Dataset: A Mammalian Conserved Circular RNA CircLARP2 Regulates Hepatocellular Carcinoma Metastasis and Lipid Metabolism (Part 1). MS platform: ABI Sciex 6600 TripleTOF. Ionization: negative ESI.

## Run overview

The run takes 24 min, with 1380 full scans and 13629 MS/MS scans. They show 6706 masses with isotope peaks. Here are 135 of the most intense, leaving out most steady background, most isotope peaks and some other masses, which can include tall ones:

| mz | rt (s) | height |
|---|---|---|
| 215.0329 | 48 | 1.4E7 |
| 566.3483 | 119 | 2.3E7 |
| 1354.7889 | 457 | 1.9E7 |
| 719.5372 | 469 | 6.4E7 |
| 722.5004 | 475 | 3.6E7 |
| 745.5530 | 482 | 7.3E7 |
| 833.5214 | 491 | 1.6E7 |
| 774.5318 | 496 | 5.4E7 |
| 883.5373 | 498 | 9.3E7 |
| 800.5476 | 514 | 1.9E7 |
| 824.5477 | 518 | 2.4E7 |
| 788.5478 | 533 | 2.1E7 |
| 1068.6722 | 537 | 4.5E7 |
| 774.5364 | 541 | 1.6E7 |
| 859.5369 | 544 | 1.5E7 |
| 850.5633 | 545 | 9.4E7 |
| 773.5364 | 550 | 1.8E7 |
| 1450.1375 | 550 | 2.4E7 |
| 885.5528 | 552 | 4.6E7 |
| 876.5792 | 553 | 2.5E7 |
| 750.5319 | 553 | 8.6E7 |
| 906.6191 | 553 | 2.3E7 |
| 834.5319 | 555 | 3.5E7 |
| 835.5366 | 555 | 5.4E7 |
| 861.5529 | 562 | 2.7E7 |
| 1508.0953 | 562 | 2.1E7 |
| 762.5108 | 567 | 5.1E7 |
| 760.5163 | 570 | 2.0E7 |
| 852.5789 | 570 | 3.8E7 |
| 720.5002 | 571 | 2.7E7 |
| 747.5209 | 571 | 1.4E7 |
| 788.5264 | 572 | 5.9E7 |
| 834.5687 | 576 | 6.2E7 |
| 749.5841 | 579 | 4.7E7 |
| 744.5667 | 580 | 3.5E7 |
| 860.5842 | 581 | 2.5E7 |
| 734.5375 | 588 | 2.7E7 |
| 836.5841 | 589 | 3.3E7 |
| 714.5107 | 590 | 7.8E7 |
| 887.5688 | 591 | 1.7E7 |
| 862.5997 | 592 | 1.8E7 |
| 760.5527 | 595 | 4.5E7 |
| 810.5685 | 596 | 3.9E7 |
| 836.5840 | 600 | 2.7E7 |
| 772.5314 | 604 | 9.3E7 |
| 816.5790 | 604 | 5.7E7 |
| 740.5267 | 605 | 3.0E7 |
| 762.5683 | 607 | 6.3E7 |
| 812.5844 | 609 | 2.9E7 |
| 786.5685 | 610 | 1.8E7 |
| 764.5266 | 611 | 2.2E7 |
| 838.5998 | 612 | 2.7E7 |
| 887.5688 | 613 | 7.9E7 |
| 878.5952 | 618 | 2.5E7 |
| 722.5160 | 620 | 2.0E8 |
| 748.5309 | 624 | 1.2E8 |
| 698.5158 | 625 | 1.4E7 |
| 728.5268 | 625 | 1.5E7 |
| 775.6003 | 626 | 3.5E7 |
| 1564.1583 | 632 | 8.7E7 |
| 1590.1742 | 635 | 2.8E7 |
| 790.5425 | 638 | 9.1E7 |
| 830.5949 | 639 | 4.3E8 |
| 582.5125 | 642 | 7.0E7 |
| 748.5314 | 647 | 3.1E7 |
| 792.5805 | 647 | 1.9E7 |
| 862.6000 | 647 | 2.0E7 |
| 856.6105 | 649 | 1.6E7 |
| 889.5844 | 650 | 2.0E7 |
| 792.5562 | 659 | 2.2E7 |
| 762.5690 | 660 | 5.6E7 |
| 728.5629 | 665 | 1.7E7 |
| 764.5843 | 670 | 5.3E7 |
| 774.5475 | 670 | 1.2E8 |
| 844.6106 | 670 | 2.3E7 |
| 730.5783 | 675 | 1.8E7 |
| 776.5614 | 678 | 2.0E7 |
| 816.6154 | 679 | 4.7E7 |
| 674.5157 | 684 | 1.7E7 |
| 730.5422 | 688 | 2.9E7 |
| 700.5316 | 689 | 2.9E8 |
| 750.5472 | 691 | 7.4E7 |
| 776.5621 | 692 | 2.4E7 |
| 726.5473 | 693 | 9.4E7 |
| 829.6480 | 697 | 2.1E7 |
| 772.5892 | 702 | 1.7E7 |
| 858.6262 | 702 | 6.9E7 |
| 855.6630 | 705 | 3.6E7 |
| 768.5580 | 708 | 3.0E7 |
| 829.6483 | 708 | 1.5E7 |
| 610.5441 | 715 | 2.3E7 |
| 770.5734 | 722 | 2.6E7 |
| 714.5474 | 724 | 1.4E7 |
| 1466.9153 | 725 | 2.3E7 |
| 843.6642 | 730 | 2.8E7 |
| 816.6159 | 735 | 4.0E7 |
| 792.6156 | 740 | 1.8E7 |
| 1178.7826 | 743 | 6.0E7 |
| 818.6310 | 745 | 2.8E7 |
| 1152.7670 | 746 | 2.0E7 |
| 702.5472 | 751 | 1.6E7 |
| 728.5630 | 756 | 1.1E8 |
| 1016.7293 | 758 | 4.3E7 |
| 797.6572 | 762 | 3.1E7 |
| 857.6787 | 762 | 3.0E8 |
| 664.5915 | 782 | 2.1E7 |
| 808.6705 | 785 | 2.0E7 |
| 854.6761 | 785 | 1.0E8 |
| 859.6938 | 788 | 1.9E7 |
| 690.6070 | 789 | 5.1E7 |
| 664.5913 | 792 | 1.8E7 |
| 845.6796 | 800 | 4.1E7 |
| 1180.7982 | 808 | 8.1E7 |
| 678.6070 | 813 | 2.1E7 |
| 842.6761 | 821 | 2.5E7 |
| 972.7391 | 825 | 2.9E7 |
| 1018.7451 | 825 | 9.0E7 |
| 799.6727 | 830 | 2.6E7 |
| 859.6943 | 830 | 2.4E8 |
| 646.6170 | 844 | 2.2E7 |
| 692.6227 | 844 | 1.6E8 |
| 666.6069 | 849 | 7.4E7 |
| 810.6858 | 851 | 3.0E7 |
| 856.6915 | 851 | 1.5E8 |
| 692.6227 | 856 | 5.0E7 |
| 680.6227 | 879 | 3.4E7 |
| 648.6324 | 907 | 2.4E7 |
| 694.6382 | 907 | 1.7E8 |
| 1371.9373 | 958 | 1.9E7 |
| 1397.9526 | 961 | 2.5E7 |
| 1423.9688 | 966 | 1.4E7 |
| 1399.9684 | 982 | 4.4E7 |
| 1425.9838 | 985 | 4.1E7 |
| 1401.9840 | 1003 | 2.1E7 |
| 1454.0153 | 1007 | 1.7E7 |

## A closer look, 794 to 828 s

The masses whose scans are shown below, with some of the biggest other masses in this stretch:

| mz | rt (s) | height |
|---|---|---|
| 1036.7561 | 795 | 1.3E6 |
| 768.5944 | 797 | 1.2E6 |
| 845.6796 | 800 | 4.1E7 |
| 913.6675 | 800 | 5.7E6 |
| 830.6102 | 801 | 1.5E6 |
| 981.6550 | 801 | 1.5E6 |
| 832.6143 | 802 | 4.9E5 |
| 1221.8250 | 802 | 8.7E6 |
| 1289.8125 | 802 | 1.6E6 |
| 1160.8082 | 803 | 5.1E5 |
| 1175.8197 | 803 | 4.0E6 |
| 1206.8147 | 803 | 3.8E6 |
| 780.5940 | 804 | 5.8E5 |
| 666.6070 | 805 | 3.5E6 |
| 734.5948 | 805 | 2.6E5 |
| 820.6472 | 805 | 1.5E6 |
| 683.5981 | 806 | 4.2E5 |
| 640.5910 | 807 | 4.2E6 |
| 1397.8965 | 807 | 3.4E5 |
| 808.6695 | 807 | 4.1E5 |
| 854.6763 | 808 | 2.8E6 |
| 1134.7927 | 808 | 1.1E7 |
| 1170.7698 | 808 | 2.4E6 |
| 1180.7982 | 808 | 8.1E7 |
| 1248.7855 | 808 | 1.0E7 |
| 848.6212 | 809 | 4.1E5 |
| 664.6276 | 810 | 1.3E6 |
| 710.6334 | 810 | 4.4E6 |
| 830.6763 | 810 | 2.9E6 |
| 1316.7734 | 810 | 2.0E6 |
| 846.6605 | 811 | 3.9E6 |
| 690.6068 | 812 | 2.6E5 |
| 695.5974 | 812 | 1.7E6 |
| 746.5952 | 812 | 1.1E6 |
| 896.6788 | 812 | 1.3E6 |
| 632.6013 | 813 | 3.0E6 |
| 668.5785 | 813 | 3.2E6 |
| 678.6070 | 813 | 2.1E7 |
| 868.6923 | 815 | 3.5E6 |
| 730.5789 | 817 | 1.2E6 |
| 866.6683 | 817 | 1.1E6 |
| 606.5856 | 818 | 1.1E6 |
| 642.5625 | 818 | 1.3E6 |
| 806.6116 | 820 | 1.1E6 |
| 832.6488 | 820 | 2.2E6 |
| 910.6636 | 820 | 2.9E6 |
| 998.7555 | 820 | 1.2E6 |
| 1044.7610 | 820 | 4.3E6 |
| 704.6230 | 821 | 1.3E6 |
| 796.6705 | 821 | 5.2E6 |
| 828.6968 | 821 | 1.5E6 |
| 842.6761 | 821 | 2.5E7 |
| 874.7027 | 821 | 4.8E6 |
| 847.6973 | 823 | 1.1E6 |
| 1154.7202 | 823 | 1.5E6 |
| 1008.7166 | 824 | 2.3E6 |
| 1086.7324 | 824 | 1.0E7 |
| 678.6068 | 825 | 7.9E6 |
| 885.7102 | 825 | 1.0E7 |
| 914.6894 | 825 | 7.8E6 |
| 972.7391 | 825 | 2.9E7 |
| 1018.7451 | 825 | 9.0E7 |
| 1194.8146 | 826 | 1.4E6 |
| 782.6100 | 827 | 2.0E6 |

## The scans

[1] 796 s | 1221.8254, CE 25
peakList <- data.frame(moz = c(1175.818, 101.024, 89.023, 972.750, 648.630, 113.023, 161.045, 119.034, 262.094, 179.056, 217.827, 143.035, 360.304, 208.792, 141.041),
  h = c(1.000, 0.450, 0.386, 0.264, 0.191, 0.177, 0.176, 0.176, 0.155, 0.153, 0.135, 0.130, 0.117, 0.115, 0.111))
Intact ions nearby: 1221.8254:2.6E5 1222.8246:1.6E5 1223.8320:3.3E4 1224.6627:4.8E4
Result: Ion formula probably C63H117N2O20-. Another ion of the same compound would help confirm this. (p = 0.80).
Annotated peaks: 119.034 C4H7O4-; 141.041 C3H9O6-; 143.035 C6H7O4-; 161.045 C6H9O5-; 179.056 C6H11O6-; 262.094 C10H16NO7-; 360.304 C24H40O2-•; 1175.818 C62H115N2O18- (CH2O2 lost)

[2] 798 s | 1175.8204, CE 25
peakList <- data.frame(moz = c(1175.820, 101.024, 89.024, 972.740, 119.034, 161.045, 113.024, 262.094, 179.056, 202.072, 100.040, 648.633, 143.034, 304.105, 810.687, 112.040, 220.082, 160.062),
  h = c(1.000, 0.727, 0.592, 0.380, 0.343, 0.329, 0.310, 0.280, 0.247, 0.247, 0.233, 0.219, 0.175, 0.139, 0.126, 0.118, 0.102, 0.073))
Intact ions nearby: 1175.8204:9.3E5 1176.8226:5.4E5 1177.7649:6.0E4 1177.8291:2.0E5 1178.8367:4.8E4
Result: Appears at about the same time as scan 1, and together they fit one molecule, C62H116N2O18, as [M+HCOO]- there and [M-H]- here. So this ion is probably C62H115N2O18-.
Annotated peaks: 100.040 C4H6NO2-; 112.040 C5H6NO2-; 119.034 C4H7O4-; 160.062 C6H10NO4-; 161.045 C6H9O5-; 179.056 C6H11O6-; 202.072 C8H12NO5-; 220.082 C8H14NO6-; 262.094 C10H16NO7-; 304.105 C12H18NO8-; 810.687 C48H92NO8-; 972.740 C54H102NO13-; 1175.820 C62H115N2O18- precursor

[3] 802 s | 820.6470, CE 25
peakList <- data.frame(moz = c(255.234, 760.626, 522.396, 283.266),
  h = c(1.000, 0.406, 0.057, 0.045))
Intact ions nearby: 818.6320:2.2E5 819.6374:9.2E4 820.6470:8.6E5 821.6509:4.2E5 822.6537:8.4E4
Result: A weak lead: PC O-36:0, C44H90NO7P, [M+HCOO]-. (p = 0.62).
Annotated peaks: 255.234 C16H31O2-; 283.266 C18H35O2-; 522.396 C27H57NO6P-; 760.626 C43H87NO7P- (C2H4O2 lost)

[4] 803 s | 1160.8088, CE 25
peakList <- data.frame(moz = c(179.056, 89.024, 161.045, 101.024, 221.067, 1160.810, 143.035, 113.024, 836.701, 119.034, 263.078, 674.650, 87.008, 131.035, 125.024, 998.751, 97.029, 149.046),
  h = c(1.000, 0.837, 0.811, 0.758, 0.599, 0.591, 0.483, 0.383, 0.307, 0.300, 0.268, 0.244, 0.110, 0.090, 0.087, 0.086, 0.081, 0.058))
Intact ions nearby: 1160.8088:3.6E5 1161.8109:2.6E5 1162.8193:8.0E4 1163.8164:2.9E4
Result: [M-H]- of C62H115NO18; a weak lead is iGb3Cer d18:1/26:1, CCCCCCCCC=CCCCCCCCCCCCCCCCC(=O)NC(COC1OC(CO)C(OC2OC(CO)C(O)C(OC3OC(CO)C(O)C(O)C3O)C2O)C(O)C1O)C(O)C=CCCCCCCCCCCCCC or something close to it. (p = 0.51).
Annotated peaks: 87.008 C3H3O3-; 119.034 C4H7O4-; 125.024 C6H5O3-; 131.035 C5H7O4-; 143.035 C6H7O4-; 149.046 C5H9O5-; 161.045 C6H9O5-; 179.056 C6H11O6-; 221.067 C8H13O7-; 263.078 C10H15O8-; 836.701 C50H94NO8-; 1160.810 C62H114NO18- precursor

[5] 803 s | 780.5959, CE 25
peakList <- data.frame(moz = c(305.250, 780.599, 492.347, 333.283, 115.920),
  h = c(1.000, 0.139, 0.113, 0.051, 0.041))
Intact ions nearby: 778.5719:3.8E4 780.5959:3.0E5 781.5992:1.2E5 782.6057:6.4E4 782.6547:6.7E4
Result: Ion formula probably C45H83NO7P-. (p = 0.72). Likely class: Glycerophospholipids.
Annotated peaks: 305.250 C20H33O2-; 492.347 C25H51NO6P-; 780.599 C45H83NO7P- precursor

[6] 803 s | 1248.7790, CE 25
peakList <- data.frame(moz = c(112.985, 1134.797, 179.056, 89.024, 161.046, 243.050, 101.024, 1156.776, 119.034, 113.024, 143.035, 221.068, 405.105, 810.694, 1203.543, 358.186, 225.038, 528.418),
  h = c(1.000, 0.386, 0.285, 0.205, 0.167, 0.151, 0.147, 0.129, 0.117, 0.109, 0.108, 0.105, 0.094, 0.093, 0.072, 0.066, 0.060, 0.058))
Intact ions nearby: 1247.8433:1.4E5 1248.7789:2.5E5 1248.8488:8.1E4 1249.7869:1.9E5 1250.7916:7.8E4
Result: Not annotated.

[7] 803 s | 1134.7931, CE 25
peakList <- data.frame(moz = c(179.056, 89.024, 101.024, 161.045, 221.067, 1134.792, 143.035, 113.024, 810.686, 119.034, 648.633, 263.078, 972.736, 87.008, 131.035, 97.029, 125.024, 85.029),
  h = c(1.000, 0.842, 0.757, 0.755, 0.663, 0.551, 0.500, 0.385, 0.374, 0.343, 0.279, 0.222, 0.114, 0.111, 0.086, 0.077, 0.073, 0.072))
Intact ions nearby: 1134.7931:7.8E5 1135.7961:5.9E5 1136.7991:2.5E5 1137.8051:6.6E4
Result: C60H112NO18-; most likely C60H113NO18 as [M-H]-. No structure assigned. (p = 0.95). Likely class: Sphingolipids.
Ranked candidates for C60H113NO18 [M-H]-: CCCCCCCCCCCCCC=CC(O)C(COC1OC(CO)C(OC2OC(CO)C(OC3OC(CO)C(O)C(O)C3O)C(O)C2O)C(O)C1O)NC(=O)CCCCCCCCCCCCCCCCCCCCCCC 5%; CCCCCCCCCCCCCC=CC(O)C(COC1OC(CO)C(O)C(OC2OC(CO)C(O)C(O)C2O)C1OC1OC(CO)C(O)C(O)C1O)NC(=O)CCCCCCCCCCCCCCCCCCCCCCC 4%; CCCCCCCCCCCCCC=CC(O)C(COC1OC(COC2OC(CO)C(OC3OC(CO)C(O)C(O)C3O)C(O)C2O)C(O)C(O)C1O)NC(=O)CCCCCCCCCCCCCCCCCCCCCCC 3%; none of these 88%
Annotated peaks: 119.034 C4H7O4-; 125.024 C6H5O3-; 131.035 C5H7O4-; 143.035 C6H7O4-; 161.045 C6H9O5-; 179.056 C6H11O6-; 221.067 C8H13O7-; 263.078 C10H15O8-; 648.633 C42H82NO3-; 810.686 C48H92NO8-; 1134.792 C60H112NO18- precursor

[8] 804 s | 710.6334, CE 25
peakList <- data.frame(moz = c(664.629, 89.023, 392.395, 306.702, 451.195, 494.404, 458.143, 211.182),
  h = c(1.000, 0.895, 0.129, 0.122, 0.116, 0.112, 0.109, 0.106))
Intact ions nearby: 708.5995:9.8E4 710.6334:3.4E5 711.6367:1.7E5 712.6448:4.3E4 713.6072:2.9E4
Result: Ion formula probably C43H84NO6-.

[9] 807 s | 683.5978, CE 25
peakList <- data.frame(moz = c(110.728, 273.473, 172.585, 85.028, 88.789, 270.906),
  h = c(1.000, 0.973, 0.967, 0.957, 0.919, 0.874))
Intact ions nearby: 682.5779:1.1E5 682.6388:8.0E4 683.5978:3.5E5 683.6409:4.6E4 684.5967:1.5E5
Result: Ion formula probably C40H79N2O6-. Another ion of the same compound would help confirm this.

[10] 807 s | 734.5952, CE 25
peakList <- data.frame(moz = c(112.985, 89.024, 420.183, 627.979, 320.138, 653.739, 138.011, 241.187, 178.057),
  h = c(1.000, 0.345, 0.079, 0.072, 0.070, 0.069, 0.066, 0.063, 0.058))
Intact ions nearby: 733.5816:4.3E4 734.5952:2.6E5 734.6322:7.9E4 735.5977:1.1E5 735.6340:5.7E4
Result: Probably Cer 40:1;O2, C40H79NO3, as [M+CF3COO]-. Another ion of the same compound would help confirm this. (p = 0.88).
Annotated peaks: 112.985 C2F3O2-

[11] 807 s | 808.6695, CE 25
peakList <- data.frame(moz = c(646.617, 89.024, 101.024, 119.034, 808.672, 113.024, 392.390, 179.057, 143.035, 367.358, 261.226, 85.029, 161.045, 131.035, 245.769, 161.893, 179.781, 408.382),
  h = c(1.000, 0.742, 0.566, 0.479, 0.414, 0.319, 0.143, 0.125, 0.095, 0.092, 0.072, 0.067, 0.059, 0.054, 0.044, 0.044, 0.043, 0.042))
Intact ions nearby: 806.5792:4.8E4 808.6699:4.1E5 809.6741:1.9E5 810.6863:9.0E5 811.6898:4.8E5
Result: Lipid HexCer 42:2;O2 (C48H91NO8, [M-H]-); chains and positions are not fixed.

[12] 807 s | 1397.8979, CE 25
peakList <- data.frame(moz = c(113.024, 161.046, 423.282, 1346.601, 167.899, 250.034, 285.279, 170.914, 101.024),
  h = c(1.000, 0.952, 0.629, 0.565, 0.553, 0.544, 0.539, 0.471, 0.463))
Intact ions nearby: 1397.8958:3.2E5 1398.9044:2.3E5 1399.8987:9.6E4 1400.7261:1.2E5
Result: Ion formula probably C70H129N2O25-. This scan alone may not settle the call. (p = 0.79).
Annotated peaks: 101.024 C4H5O3-; 113.024 C5H5O3-; 161.046 C6H9O5-; 250.034 C8H10O9-•; 423.282 C30H35N2-

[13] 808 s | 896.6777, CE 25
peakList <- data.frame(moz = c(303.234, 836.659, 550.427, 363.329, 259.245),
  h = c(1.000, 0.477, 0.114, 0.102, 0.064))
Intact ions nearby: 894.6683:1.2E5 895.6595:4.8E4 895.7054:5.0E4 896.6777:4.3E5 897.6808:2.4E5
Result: Probably PC O-42:4, C50H94NO7P, as [M+HCOO]-. (p = 0.71).
Annotated peaks: 303.234 C20H31O2-; 550.427 C29H61NO6P-; 836.659 C49H91NO7P- (C2H4O2 lost)

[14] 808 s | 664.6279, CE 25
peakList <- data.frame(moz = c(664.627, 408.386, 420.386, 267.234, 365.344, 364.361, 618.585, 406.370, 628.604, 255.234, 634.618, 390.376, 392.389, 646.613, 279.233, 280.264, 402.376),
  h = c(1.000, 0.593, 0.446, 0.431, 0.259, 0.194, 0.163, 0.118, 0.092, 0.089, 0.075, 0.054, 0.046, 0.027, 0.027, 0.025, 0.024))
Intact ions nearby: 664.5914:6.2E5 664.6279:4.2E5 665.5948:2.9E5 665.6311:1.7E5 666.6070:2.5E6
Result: Elutes with scan 8, which has this ion among its fragments, so it may be a piece broken off in the ion source. Without that clue: A weak lead: Cer 42:1;O3, C42H83NO4, [M-H]-. (p = 0.58) The spectrum may be mixed.
Annotated peaks: 255.234 C16H31O2-; 267.234 C17H31O2-; 279.233 C18H31O2-; 364.361 C24H46NO-; 365.344 C24H45O2-; 390.376 C26H48NO-; 406.370 C26H48NO2-; 408.386 C26H50NO2-; 420.386 C27H50NO2-; 618.585 C40H76NO3- (C2H6O lost); 628.604 C42H78NO2- (2 H2O lost); 634.618 C41H80NO3- (CH2O lost); 664.627 C42H82NO4- precursor

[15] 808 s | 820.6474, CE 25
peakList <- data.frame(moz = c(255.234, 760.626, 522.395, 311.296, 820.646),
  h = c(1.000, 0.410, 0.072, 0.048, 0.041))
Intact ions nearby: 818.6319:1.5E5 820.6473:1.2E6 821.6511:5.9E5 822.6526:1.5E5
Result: A weak lead: PC O-36:0, C44H90NO7P, [M+HCOO]-. (p = 0.62).
Annotated peaks: 255.234 C16H31O2-; 311.296 C20H39O2-; 522.395 C27H57NO6P-; 760.626 C43H87NO7P- (C2H4O2 lost); 820.646 C45H91NO9P- precursor

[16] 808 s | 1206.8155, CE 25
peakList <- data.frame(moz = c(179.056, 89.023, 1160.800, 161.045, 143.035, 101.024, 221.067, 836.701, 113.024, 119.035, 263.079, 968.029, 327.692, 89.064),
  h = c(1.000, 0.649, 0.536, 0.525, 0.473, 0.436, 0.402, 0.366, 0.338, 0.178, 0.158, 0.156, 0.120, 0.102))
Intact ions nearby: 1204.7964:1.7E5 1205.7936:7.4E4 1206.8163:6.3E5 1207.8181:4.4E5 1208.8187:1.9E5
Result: Appears at about the same time as scan 4, and together they fit one molecule, C62H115NO18, as [M-H]- there and [M+HCOO]- here. The ion is then C63H116NO20-.
Annotated peaks: 101.024 C4H5O3-; 113.024 C5H5O3-; 119.035 C4H7O4-; 143.035 C6H7O4-; 161.045 C6H9O5-; 179.056 C6H11O6-; 221.067 C8H13O7-; 263.079 C10H15O8-; 836.701 C50H94NO8-

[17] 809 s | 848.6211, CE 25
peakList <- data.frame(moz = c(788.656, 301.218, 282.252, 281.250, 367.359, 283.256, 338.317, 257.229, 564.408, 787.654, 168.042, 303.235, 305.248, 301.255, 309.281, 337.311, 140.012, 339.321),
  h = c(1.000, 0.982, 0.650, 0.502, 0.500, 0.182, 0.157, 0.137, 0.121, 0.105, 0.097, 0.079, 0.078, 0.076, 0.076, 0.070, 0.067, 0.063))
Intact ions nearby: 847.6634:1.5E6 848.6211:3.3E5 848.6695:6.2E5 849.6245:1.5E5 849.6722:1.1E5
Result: Composition C49H87NO8P-; not identified further. The spectrum may be mixed.

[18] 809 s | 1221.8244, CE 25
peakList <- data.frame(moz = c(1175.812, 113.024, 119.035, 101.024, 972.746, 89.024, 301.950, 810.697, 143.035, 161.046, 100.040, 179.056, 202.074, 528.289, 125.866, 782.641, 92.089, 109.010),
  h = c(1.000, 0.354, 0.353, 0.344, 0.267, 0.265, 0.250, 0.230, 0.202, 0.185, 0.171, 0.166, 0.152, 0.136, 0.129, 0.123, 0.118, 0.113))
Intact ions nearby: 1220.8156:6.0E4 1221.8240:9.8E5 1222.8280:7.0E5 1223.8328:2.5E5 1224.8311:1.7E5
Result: Composition C63H117N2O20-; not identified further. (p = 0.97). Likely class: Sphingolipids.
Annotated peaks: 89.024 C3H5O3-; 101.024 C4H5O3-; 113.024 C5H5O3-; 119.035 C4H7O4-; 143.035 C6H7O4-; 161.046 C6H9O5-; 179.056 C6H11O6-

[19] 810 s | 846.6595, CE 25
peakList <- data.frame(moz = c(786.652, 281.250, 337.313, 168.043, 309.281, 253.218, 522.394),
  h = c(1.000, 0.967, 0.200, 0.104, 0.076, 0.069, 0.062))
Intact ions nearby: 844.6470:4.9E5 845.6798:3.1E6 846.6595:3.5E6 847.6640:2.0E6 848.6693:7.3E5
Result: A weak lead: PC O-38:1, C46H92NO7P, [M+HCOO]-. (p = 0.58).
Annotated peaks: 168.043 C4H11NO4P-; 253.218 C16H29O2-; 281.250 C18H33O2-; 309.281 C20H37O2-; 337.313 C22H41O2-; 522.394 C27H57NO6P-

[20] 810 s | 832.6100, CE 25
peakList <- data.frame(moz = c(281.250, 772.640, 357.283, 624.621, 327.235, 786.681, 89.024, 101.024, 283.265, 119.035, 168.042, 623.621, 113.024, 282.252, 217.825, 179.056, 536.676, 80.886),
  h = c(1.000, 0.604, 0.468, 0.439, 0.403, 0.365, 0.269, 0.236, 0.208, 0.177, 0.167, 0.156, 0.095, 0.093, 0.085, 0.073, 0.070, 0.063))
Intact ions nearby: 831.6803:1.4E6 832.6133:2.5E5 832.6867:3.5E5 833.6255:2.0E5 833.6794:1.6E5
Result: Ion formula probably C45H87NO10P-. (p = 0.84) Likely class: Glycerophospholipids. The spectrum may be mixed.
Annotated peaks: 119.035 C4H7O4-; 179.056 C6H11O6-; 281.250 C18H33O2-; 283.265 C18H35O2-

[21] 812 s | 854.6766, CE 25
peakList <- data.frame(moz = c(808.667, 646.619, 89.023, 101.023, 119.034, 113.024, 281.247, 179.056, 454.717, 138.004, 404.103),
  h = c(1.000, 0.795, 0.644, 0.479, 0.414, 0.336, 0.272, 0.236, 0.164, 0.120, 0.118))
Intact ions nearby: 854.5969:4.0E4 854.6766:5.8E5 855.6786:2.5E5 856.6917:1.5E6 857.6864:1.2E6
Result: Composition C49H92NO10-; not identified further.

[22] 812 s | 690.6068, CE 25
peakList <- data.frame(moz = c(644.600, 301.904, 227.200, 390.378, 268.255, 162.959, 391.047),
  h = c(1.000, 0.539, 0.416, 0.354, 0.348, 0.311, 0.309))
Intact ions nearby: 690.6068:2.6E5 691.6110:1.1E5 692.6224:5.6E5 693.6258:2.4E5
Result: Ion formula probably C43H80NO5-. Some main peaks are unassigned, so the spectrum may be mixed.

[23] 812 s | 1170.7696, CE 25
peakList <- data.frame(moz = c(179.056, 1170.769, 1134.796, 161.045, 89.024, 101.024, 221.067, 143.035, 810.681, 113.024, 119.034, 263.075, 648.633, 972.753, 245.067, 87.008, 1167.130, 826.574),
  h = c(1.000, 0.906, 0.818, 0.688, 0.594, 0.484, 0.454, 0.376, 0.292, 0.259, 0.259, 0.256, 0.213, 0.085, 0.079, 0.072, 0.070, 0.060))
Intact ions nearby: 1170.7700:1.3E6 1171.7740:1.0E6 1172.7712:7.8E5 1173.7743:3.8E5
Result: Comes out with scan 7, and together they fit one molecule, C60H113NO18, as [M-H]- there and [M+Cl]- here. The ion is then C60H113ClNO18-.
Ranked candidates for C60H113NO18 [M+Cl]-: CCCCCCCCCCCCCC=CC(O)C(COC1OC(CO)C(OC2OC(CO)C(OC3OC(CO)C(O)C(O)C3O)C(O)C2O)C(O)C1O)NC(=O)CCCCCCCCCCCCCCCCCCCCCCC 13%; CCCCCCCCCCCCCC=CC(O)C(COC1OC(COC2OC(CO)C(OC3OC(CO)C(O)C(O)C3O)C(O)C2O)C(O)C(O)C1O)NC(=O)CCCCCCCCCCCCCCCCCCCCCCC 9%; none of these 78%
Annotated peaks: 87.008 C3H3O3-; 113.024 C5H5O3-; 143.035 C6H7O4-; 161.045 C6H9O5-; 179.056 C6H11O6-; 221.067 C8H13O7-; 245.067 C10H13O7-; 1170.769 C60H113ClNO18- precursor

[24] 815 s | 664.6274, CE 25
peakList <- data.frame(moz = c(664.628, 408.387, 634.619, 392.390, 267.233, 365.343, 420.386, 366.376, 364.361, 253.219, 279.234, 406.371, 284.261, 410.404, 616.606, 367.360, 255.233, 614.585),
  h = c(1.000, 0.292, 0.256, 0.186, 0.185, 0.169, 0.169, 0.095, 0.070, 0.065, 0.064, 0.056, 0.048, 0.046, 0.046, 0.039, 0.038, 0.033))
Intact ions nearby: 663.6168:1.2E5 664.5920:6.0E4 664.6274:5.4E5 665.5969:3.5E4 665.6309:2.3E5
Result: Elutes with scan 8, which has this ion among its fragments, so it may be a piece formed before the scan. Going by this scan only: Probably Cer 42:1;O3, C42H83NO4, as [M-H]-. Another ion of the same compound would help confirm this. (p = 0.73).
Annotated peaks: 253.219 C16H29O2-; 255.233 C16H31O2-; 267.233 C17H31O2-; 279.234 C18H31O2-; 284.261 C17H34NO2-; 365.343 C24H45O2-; 366.376 C24H48NO-; 367.360 C24H47O2-; 392.390 C26H50NO-; 406.371 C26H48NO2-; 408.387 C26H50NO2-; 420.386 C27H50NO2-; 616.606 C41H78NO2- (CH4O2 lost); 664.628 C42H82NO4- precursor

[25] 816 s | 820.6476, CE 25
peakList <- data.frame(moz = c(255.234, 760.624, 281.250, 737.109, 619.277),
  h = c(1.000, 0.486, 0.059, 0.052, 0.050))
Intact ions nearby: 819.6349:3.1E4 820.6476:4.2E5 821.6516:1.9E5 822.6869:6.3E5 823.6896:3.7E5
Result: A weak lead: PE O-38:0, C43H88NO7P, [M+CH3COO]-. (p = 0.67).
Annotated peaks: 255.234 C16H31O2-; 281.250 C18H33O2-; 760.624 C43H87NO7P- (C2H4O2 lost)

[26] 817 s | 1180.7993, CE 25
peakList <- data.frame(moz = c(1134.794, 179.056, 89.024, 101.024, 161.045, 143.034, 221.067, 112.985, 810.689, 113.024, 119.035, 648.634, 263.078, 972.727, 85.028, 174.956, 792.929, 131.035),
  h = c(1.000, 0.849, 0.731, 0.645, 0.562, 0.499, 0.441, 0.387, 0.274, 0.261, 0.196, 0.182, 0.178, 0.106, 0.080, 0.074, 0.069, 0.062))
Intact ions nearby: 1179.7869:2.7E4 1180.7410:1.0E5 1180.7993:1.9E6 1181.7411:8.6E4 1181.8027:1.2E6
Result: This mass peaks at the same time as that of scan 7, and together they fit one molecule, C60H113NO18, as [M-H]- there and [M+HCOO]- here. So this ion is probably C61H114NO20-.
Annotated peaks: 113.024 C5H5O3-; 119.035 C4H7O4-; 131.035 C5H7O4-; 143.034 C6H7O4-; 161.045 C6H9O5-; 179.056 C6H11O6-; 221.067 C8H13O7-; 263.078 C10H15O8-; 1134.794 C60H112NO18- (CH2O2 lost)

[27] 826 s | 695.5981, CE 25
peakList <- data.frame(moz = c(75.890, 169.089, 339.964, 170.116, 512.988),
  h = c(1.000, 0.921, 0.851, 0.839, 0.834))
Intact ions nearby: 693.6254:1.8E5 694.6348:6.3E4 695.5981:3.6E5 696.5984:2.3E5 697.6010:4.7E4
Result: Likely inorganic or metal-containing ion. (p = 0.65)

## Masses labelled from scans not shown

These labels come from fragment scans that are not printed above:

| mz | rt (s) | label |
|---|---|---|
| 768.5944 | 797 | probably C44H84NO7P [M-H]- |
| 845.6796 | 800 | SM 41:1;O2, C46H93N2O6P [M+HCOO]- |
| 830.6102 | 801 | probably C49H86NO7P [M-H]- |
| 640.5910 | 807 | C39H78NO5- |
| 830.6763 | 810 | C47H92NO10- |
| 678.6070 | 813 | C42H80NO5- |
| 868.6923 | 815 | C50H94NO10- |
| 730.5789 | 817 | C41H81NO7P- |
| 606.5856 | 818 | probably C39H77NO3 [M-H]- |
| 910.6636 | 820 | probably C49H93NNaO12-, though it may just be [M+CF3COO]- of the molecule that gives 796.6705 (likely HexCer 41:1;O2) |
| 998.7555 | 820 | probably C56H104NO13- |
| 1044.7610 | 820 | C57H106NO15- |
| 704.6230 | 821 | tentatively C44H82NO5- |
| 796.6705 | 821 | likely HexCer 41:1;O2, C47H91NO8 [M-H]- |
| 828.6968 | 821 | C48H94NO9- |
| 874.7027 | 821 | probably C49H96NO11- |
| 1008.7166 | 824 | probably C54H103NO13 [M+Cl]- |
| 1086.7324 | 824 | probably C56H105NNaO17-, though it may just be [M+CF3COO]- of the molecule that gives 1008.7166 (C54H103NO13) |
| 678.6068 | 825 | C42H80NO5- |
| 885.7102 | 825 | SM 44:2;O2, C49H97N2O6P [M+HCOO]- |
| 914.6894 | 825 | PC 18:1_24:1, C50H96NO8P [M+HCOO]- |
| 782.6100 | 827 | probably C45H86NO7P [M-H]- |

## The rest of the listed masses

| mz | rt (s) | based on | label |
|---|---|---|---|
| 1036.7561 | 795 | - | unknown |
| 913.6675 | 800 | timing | probably [M+HCOO+HCOONa]- of the molecule that gives 845.6796 (SM 41:1;O2) |
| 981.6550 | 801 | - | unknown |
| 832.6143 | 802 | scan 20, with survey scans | probably an isotope peak of 830.6102, and not the ion that its scan alone suggests |
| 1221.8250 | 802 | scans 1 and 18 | tentatively C63H117N2O20-, which with 1175.8197 and 1289.8125 fits [M+HCOO]- of C62H116N2O18 |
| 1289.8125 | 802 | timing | probably [M+HCOO+HCOONa]- of the molecule that gives 1221.8250 (tentatively C62H116N2O18) |
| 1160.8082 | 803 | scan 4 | tentatively iGb3Cer d18:1/26:1 or an isomer, C62H115NO18 [M-H]- |
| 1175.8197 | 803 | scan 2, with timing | probably [M-H]- of the molecule that gives 1221.8250 (tentatively C62H116N2O18) |
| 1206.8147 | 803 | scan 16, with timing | probably [M+HCOO]- of the molecule that gives 1160.8082 (tentatively iGb3Cer d18:1/26:1 or an isomer) |
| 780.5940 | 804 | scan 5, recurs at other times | tentatively C45H83NO7P- (perhaps background, or a peak's tail) |
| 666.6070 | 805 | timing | probably [M+HCOO]- of the molecule that gives 734.5948 (likely Cer 40:1;O2) |
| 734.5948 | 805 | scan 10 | likely Cer 40:1;O2, C40H79NO3 [M+CF3COO]- |
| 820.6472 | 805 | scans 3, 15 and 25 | tentatively PC O-36:0, C44H90NO7P [M+HCOO]- |
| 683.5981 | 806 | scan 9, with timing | probably [M+NO3]- of the molecule that gives 734.5948 (likely Cer 40:1;O2) |
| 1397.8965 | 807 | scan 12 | tentatively C70H129N2O25- |
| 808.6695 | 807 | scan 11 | likely HexCer 42:2;O2, C48H91NO8 [M-H]- |
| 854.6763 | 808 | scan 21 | probably C49H92NO10- |
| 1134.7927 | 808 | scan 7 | probably C60H113NO18 [M-H]- |
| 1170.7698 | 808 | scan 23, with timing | probably [M+Cl]- of the molecule that gives 1134.7927 (C60H113NO18) |
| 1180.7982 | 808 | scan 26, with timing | probably [M+HCOO]- of the molecule that gives 1134.7927 (C60H113NO18) |
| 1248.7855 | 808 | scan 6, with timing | probably [M+CF3COO]- of the molecule that gives 1134.7927 (C60H113NO18) |
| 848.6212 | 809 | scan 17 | probably C49H87NO8P- (the spectrum may be mixed) |
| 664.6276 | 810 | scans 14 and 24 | likely Cer 42:1;O3, C42H83NO4 [M-H]- |
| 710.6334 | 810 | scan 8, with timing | probably [M+HCOO]- of the molecule that gives 664.6276 (likely Cer 42:1;O3) |
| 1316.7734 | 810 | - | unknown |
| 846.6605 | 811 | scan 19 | tentatively PC O-38:1, C46H92NO7P [M+HCOO]- |
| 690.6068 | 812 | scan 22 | tentatively C43H80NO5- (the spectrum may be mixed) |
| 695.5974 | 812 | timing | probably [M+NO3]- of the molecule that gives 678.6070 (C41H79NO3) |
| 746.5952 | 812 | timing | probably [M+HCOO+HCOONa]- of the molecule that gives 678.6070 (C41H79NO3) |
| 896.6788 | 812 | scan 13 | likely PC O-42:4, C50H94NO7P [M+HCOO]- |
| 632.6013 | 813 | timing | probably [M-H]- of the molecule that gives 678.6070 (C41H79NO3) |
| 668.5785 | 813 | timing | probably [M+Cl]- of the molecule that gives 678.6070 (C41H79NO3) |
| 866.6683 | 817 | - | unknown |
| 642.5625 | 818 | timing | probably [M+Cl]- of the molecule that gives 606.5856 (C39H77NO3) |
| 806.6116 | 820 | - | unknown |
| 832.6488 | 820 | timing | probably [M+Cl]- of the molecule that gives 796.6705 (likely HexCer 41:1;O2) |
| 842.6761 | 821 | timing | probably [M+HCOO]- of the molecule that gives 796.6705 (likely HexCer 41:1;O2) |
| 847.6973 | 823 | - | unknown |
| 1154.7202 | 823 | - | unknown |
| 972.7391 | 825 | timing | probably [M-H]- of the molecule that gives 1008.7166 (C54H103NO13) |
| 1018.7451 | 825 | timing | probably [M+HCOO]- of the molecule that gives 1008.7166 (C54H103NO13) |
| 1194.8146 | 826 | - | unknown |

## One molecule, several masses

- At 800 s, 2 masses probably come from one molecule, SM 41:1;O2 (C46H93N2O6P): 845.6796 [M+HCOO]- and 913.6675 [M+HCOO+HCOONa]-.
- At 802 s, 3 masses probably come from one molecule, C62H116N2O18: 1221.8250 [M+HCOO]-, 1175.8197 [M-H]- and 1289.8125 [M+HCOO+HCOONa]-.
- At 803 s, 2 masses probably come from one molecule, tentatively iGb3Cer d18:1/26:1 or an isomer (C62H115NO18): 1160.8082 [M-H]- and 1206.8147 [M+HCOO]-.
- At 805 s, 3 masses probably come from one molecule, likely Cer 40:1;O2 (C40H79NO3): 734.5948 [M+CF3COO]-, 666.6070 [M+HCOO]- and 683.5981 [M+NO3]-.
- At 808 s, 4 masses probably come from one molecule, C60H113NO18: 1134.7927 [M-H]-, 1180.7982 [M+HCOO]-, 1170.7698 [M+Cl]- and 1248.7855 [M+CF3COO]-.
- At 810 s, 2 masses probably come from one molecule, likely Cer 42:1;O3 (C42H83NO4): 664.6276 [M-H]- and 710.6334 [M+HCOO]-.
- At 813 s, 5 masses probably come from one molecule, C41H79NO3: 678.6070 [M+HCOO]-, 632.6013 [M-H]-, 668.5785 [M+Cl]-, 695.5974 [M+NO3]- and 746.5952 [M+HCOO+HCOONa]-.
- At 818 s, 2 masses probably come from one molecule, C39H77NO3: 606.5856 [M-H]- and 642.5625 [M+Cl]-.
- At 821 s, 3 masses probably come from one molecule, likely HexCer 41:1;O2 (C47H91NO8): 796.6705 [M-H]-, 842.6761 [M+HCOO]- and 832.6488 [M+Cl]-.
- At 824 s, 3 masses probably come from one molecule, C54H103NO13: 1008.7166 [M+Cl]-, 972.7391 [M-H]- and 1018.7451 [M+HCOO]-.